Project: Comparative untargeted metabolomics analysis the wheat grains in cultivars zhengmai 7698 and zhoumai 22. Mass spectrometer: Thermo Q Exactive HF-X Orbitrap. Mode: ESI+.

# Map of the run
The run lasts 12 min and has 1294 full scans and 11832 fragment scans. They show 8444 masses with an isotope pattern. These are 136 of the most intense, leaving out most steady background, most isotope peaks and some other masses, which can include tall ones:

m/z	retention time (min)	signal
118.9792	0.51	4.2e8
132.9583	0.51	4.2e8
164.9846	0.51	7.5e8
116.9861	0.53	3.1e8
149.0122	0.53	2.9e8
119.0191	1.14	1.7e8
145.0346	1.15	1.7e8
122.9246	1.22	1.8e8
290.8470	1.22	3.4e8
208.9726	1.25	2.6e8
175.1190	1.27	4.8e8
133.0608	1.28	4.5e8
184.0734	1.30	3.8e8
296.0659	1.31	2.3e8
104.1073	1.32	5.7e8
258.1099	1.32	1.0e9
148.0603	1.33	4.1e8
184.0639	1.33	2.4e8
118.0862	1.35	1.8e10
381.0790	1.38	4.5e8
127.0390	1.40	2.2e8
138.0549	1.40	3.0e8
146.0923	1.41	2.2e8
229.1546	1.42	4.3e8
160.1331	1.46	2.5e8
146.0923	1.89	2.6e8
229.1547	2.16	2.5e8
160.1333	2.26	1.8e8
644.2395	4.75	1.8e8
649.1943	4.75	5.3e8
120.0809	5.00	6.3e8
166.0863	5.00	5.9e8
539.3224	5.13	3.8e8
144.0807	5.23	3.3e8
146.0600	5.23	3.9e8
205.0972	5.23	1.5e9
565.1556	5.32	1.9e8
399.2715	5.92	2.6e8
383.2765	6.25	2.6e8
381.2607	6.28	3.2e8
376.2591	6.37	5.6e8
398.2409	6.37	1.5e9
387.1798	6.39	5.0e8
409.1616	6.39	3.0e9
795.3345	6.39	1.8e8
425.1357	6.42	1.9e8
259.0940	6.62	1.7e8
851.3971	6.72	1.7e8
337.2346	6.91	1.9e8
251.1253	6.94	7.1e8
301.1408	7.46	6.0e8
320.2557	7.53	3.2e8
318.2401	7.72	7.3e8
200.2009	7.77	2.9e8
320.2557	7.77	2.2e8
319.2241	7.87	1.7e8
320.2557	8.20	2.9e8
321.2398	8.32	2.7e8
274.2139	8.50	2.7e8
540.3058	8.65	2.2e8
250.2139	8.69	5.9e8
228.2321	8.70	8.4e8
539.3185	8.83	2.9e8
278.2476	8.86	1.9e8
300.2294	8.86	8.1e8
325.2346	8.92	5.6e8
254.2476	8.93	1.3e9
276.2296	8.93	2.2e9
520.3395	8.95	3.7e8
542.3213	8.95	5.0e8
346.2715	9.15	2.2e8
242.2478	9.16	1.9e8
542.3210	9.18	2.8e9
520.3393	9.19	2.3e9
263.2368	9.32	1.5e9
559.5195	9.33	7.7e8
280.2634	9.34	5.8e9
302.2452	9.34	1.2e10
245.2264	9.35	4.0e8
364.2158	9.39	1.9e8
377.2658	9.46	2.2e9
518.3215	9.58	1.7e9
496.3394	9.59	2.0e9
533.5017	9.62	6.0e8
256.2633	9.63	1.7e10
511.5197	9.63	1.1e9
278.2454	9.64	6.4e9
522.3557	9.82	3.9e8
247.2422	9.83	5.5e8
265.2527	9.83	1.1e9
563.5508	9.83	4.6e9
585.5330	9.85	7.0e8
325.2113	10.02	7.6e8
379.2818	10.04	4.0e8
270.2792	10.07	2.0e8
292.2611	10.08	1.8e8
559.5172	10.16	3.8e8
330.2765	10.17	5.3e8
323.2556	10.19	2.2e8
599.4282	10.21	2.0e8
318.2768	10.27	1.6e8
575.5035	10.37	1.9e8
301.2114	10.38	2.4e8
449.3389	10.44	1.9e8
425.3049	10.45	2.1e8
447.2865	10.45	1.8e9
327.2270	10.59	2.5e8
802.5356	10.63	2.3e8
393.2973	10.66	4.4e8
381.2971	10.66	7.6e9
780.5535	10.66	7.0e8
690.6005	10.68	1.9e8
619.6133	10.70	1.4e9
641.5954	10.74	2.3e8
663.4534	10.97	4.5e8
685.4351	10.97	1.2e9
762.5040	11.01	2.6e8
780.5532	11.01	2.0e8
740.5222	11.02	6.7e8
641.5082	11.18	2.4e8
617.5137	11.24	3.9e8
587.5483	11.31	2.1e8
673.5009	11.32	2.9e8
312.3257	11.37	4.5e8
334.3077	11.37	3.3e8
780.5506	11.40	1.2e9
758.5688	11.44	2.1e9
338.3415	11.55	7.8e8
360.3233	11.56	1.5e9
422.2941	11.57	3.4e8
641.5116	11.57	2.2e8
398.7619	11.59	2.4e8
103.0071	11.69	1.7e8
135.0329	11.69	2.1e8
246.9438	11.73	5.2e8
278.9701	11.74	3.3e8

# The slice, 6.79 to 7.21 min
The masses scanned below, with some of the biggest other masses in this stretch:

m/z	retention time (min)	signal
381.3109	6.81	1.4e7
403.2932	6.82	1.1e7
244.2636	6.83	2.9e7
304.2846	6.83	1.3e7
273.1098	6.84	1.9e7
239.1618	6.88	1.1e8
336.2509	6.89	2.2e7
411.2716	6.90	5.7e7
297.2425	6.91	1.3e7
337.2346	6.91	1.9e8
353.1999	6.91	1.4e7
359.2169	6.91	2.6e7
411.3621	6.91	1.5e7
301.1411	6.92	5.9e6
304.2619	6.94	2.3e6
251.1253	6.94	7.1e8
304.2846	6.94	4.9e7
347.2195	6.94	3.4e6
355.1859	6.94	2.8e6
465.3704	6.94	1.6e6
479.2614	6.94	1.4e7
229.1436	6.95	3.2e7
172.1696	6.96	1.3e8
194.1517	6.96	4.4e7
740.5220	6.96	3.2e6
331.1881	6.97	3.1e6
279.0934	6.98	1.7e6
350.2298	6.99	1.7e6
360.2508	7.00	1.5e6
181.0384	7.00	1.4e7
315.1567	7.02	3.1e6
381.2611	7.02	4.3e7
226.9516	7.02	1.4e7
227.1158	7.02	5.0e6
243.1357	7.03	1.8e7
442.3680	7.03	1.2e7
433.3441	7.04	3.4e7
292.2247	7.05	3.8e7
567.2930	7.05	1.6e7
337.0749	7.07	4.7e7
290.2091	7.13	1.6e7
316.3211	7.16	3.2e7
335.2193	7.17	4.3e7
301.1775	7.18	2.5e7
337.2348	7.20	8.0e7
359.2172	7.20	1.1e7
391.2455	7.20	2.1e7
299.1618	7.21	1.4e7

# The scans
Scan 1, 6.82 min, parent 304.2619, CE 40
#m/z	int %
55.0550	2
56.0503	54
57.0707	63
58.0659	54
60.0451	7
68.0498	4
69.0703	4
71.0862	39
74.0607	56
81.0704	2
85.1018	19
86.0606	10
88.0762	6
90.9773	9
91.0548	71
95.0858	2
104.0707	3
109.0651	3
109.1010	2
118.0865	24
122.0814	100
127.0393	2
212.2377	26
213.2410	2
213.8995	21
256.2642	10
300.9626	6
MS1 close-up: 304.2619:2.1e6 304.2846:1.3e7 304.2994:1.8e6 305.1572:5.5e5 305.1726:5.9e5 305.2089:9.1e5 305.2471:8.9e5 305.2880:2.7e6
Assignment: Ion formula C18H35NNaO+; adduct and structure open. This ion alone may not settle the call. Confidence 0.93. The spectrum may be mixed.
Peaks: 256.2642: C16H34NO+ (C2HNa lost) | 212.2377: C14H30N+ (C4H5NaO lost) | 91.0548: C7H7+ | 88.0762: C4H10NO+ | 86.0606: C4H8NO+ | 85.1018: C6H13+ | 74.0607: C3H8NO+ | 71.0862: C5H11+ | 60.0451: C2H6NO+ | 58.0659: C3H8N+ | 57.0707: C4H9+ | 56.0503: C3H6N+

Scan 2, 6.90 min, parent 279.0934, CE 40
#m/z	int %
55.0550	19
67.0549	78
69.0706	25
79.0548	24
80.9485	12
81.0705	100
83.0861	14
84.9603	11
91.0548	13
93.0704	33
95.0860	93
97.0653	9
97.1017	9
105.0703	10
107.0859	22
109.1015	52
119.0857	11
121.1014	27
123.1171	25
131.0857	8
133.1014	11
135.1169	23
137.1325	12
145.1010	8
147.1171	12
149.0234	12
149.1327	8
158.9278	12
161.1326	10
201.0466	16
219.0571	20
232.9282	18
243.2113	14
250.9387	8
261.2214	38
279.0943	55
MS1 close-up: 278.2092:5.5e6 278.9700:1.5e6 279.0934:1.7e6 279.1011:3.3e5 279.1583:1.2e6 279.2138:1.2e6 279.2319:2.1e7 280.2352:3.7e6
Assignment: Ion formula C18H16OP+; adduct and structure open. The spectrum may be mixed.

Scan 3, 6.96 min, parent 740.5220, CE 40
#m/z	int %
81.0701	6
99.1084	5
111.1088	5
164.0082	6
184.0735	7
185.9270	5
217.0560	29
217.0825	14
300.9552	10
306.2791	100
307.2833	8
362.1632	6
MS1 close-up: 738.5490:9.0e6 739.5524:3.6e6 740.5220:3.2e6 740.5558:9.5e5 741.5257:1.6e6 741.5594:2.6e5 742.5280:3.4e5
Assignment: Likely LNAPE 18:2/N-18:2, CCCCCC=CCC=CCCCCCCCC(=O)NCCOP(=O)(O)OCC(O)COC(=O)CCCCCCCC=CCC=CCCCCC or a close isomer (C41H74NO8P, [M+H]+). Confidence 0.80. Likely class: Glycerophospholipids.
Structure candidates for C41H74NO8P [M+H]+, most likely first: 0.36 LNAPE 18:2/N-18:2, CCCCCC=CCC=CCCCCCCCC(=O)NCCOP(=O)(O)OCC(O)COC(=O)CCCCCCCC=CCC=CCCCCC | 0.24 CCCCCC=CCC=CCCCCCCCC(=O)NCCOP(=O)(O)OCC(O)COC(=O)CCCCCCCC=CC=CCCCCCC | 0.40 not listed
Peaks: 306.2791: C20H36NO+ | 184.0735: C5H15NO4P+ | 81.0701: C6H9+

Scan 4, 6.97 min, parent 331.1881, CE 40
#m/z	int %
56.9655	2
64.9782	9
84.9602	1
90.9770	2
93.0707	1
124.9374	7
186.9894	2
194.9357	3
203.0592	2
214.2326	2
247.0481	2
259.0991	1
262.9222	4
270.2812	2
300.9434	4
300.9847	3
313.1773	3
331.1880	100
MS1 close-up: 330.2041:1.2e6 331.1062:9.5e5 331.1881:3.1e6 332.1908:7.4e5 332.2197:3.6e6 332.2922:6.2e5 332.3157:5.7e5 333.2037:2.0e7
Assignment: Ion formula probably C18H28NaO4+. This ion alone may not settle the call.

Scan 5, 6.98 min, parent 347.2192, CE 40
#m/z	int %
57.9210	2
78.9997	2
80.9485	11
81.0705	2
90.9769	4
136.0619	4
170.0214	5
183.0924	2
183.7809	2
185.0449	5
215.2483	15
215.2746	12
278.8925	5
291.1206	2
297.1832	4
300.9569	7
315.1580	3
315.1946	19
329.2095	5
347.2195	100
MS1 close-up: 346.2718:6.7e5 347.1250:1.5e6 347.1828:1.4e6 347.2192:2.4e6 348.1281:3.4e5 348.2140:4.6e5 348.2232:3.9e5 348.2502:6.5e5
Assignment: Ion formula C19H32NaO4+; adduct and structure open. This ion alone may not settle the call. The spectrum may be mixed.

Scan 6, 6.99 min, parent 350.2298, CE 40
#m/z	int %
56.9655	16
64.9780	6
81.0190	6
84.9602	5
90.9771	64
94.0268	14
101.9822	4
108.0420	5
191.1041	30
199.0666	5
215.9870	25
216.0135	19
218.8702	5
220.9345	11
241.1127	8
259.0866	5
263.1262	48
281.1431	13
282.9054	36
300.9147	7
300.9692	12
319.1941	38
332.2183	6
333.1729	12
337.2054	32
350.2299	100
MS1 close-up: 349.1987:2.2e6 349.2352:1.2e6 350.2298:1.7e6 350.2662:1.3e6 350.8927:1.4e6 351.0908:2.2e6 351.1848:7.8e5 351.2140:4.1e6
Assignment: Ion formula probably C18H33NNaO4+. This ion alone may not settle the call. The spectrum may be mixed.

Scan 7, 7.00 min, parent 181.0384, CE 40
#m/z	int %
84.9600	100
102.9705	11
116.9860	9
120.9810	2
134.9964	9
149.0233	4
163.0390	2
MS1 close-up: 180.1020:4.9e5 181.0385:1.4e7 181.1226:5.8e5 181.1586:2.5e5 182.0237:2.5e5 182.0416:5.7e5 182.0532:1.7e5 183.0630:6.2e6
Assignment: Reads as inorganic or metal-containing ion. Confidence 0.80.

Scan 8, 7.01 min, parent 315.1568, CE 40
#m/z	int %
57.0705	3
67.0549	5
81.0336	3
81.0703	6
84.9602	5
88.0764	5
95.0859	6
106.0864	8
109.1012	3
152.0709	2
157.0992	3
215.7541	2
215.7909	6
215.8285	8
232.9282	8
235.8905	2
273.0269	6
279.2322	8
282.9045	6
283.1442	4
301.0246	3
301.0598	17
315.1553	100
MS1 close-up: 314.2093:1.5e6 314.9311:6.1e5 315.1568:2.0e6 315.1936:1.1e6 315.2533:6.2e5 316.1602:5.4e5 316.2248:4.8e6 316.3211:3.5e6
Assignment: By mass alone: 152.0709 C8H10NO2+, 109.1012 C8H13+, 106.0864 C4H12NO2+, 95.0859 C7H11+, 88.0764 C4H10NO+, 81.0703 C6H9+, 81.0336 C5H5O+, 67.0549 C5H7+, 57.0705 C4H9+. The spectrum may be mixed.

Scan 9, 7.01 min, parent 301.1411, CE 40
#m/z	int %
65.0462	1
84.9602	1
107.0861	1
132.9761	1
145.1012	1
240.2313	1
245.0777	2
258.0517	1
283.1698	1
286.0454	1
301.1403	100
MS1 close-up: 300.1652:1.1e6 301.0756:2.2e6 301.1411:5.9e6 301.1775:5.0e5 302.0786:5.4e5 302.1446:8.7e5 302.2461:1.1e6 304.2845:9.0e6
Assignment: Ion formula probably C16H22NaO4+.

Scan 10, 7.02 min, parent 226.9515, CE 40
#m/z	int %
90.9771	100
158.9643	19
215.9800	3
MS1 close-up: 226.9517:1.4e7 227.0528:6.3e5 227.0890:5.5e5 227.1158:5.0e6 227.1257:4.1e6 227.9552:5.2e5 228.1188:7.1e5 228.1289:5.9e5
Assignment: Reads as salt cluster ion. Confidence 0.65.

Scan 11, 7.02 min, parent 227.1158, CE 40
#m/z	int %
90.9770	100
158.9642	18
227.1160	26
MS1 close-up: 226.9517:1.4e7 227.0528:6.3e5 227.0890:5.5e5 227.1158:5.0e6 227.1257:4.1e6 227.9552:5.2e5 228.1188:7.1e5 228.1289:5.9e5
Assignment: Ion formula C12H16N2NaO+; adduct and structure open. This ion alone may not settle the call. Much of the strong signal is not assigned to this ion. The spectrum may be mixed.

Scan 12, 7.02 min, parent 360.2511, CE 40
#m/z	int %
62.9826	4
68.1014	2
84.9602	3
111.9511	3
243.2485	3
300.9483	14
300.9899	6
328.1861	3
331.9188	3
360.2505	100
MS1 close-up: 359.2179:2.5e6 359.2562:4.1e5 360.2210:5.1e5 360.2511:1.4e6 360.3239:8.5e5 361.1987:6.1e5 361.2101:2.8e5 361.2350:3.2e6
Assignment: Ion formula probably C20H35NNaO3+. This ion alone may not settle the call.

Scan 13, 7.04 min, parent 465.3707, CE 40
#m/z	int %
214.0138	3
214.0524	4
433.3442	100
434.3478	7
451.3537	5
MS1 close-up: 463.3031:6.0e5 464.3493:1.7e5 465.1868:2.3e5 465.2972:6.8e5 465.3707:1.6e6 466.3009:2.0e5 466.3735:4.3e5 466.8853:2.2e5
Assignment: Ranked ion formulas (unconfirmed): C25H54O5P+ 0.22; C27H49N2O4+ 0.17.

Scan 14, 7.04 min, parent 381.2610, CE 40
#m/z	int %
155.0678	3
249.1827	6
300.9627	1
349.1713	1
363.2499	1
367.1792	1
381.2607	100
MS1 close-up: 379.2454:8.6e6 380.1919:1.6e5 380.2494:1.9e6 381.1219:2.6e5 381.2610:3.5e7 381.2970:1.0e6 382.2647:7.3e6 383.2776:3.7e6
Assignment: Likely formula C20H38O5 ([M+Na]+, ion C20H38NaO5+). Confidence 0.92.
Peaks: 381.2607: C20H38NaO5+ precursor | 249.1827: C14H26NaO2+ | 155.0678: C6H12NaO3+

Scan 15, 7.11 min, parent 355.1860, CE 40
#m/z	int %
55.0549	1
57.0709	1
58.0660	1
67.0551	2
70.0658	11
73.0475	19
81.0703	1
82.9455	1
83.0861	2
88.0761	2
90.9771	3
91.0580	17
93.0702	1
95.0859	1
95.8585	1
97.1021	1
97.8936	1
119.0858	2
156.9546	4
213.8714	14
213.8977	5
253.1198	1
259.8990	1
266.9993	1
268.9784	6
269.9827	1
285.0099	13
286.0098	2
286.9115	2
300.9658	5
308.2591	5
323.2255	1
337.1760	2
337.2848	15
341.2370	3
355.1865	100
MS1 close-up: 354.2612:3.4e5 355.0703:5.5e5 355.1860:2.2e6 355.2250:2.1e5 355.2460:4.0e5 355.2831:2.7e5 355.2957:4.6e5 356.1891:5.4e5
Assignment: Reads as metal adduct ion. Confidence 0.85. The spectrum may be mixed.

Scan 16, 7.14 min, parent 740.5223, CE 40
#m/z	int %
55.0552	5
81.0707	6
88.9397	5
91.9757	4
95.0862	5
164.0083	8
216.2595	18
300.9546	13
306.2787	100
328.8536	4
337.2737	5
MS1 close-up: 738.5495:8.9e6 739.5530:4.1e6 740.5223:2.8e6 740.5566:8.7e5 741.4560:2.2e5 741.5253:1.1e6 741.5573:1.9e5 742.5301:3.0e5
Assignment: [M+H]+ of C41H74NO8P; a weak lead is LNAPE 18:2/N-18:2, CCCCCC=CCC=CCCCCCCCC(=O)NCCOP(=O)(O)OCC(O)COC(=O)CCCCCCCC=CCC=CCCCCC or something close to it. Confidence 0.55.
Peaks: 337.2737: C21H37O3+ | 306.2787: C20H36NO+ | 95.0862: C7H11+ | 81.0707: C6H9+ | 55.0552: C4H7+

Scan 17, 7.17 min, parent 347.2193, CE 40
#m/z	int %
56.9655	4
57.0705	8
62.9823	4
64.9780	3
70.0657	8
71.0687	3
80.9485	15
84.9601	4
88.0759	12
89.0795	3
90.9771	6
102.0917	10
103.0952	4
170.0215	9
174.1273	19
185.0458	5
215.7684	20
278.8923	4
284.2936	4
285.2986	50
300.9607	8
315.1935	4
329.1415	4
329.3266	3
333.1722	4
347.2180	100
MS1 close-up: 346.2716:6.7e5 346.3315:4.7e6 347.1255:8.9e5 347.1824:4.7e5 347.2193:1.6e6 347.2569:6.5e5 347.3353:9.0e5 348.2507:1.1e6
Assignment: By mass alone: 102.0917 C5H12NO+, 88.0759 C4H10NO+, 70.0657 C4H8N+, 57.0705 C4H9+. Often a marker: 70.0657 (proline immonium); isomers are possible. The spectrum may be mixed.

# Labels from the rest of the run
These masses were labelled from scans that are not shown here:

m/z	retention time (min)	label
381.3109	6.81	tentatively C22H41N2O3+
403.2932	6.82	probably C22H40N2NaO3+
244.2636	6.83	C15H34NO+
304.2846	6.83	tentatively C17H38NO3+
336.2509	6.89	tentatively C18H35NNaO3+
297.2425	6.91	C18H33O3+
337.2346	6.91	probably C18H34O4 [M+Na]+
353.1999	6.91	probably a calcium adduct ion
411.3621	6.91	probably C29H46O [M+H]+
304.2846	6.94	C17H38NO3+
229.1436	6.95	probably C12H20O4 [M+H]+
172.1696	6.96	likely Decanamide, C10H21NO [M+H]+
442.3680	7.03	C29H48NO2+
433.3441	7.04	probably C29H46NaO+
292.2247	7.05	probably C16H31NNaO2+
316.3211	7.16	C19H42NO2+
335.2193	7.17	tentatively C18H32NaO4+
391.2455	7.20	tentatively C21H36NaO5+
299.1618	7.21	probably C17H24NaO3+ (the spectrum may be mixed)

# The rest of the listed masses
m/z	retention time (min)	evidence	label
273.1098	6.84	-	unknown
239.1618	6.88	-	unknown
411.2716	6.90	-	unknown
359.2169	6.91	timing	probably [M+2Na-H]+ of the molecule that gives 337.2346 (C18H34O4)
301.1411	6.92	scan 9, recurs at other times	tentatively C16H22NaO4+ (perhaps background, or a peak's tail)
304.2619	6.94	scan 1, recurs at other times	probably C18H35NNaO+ (the spectrum may be mixed) (perhaps background, or a peak's tail)
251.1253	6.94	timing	probably [M+Na]+ of the molecule that gives 229.1436 (C12H20O4)
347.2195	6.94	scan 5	probably C19H32NaO4+ (the spectrum may be mixed)
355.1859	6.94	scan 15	probably a metal adduct ion
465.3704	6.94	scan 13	unknown
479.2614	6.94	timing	probably [2M+Na]+ of the molecule that gives 229.1436 (C12H20O4)
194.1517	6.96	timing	probably [M+Na]+ of the molecule that gives 172.1696 (likely Decanamide)
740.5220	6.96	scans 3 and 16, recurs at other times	likely LNAPE 18:2/N-18:2 or an isomer, C41H74NO8P [M+H]+ (perhaps background, or a peak's tail)
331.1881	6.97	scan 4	tentatively C18H28NaO4+
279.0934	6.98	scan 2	probably C18H16OP+ (the spectrum may be mixed)
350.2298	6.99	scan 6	tentatively C18H33NNaO4+ (the spectrum may be mixed)
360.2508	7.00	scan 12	tentatively C20H35NNaO3+
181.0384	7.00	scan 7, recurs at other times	probably an inorganic or metal-containing ion (perhaps background, or a peak's tail)
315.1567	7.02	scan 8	unknown
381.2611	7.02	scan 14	probably C20H38O5 [M+Na]+
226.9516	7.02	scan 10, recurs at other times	probably a salt cluster ion (perhaps background, or a peak's tail)
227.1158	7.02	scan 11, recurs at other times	probably C12H16N2NaO+ (the spectrum may be mixed) (perhaps background, or a peak's tail)
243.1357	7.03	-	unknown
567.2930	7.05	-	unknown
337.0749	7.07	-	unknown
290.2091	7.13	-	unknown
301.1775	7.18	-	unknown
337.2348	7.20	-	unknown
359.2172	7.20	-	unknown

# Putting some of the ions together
- At 6.91 min, 2 masses probably come from one molecule, C18H34O4: 337.2346 [M+Na]+ and 359.2169 [M+2Na-H]+.
- At 6.95 min, 3 masses probably come from one molecule, C12H20O4: 229.1436 [M+H]+, 251.1253 [M+Na]+ and 479.2614 [2M+Na]+.
- At 6.96 min, 2 masses probably come from one molecule, likely Decanamide (C10H21NO): 172.1696 [M+H]+ and 194.1517 [M+Na]+.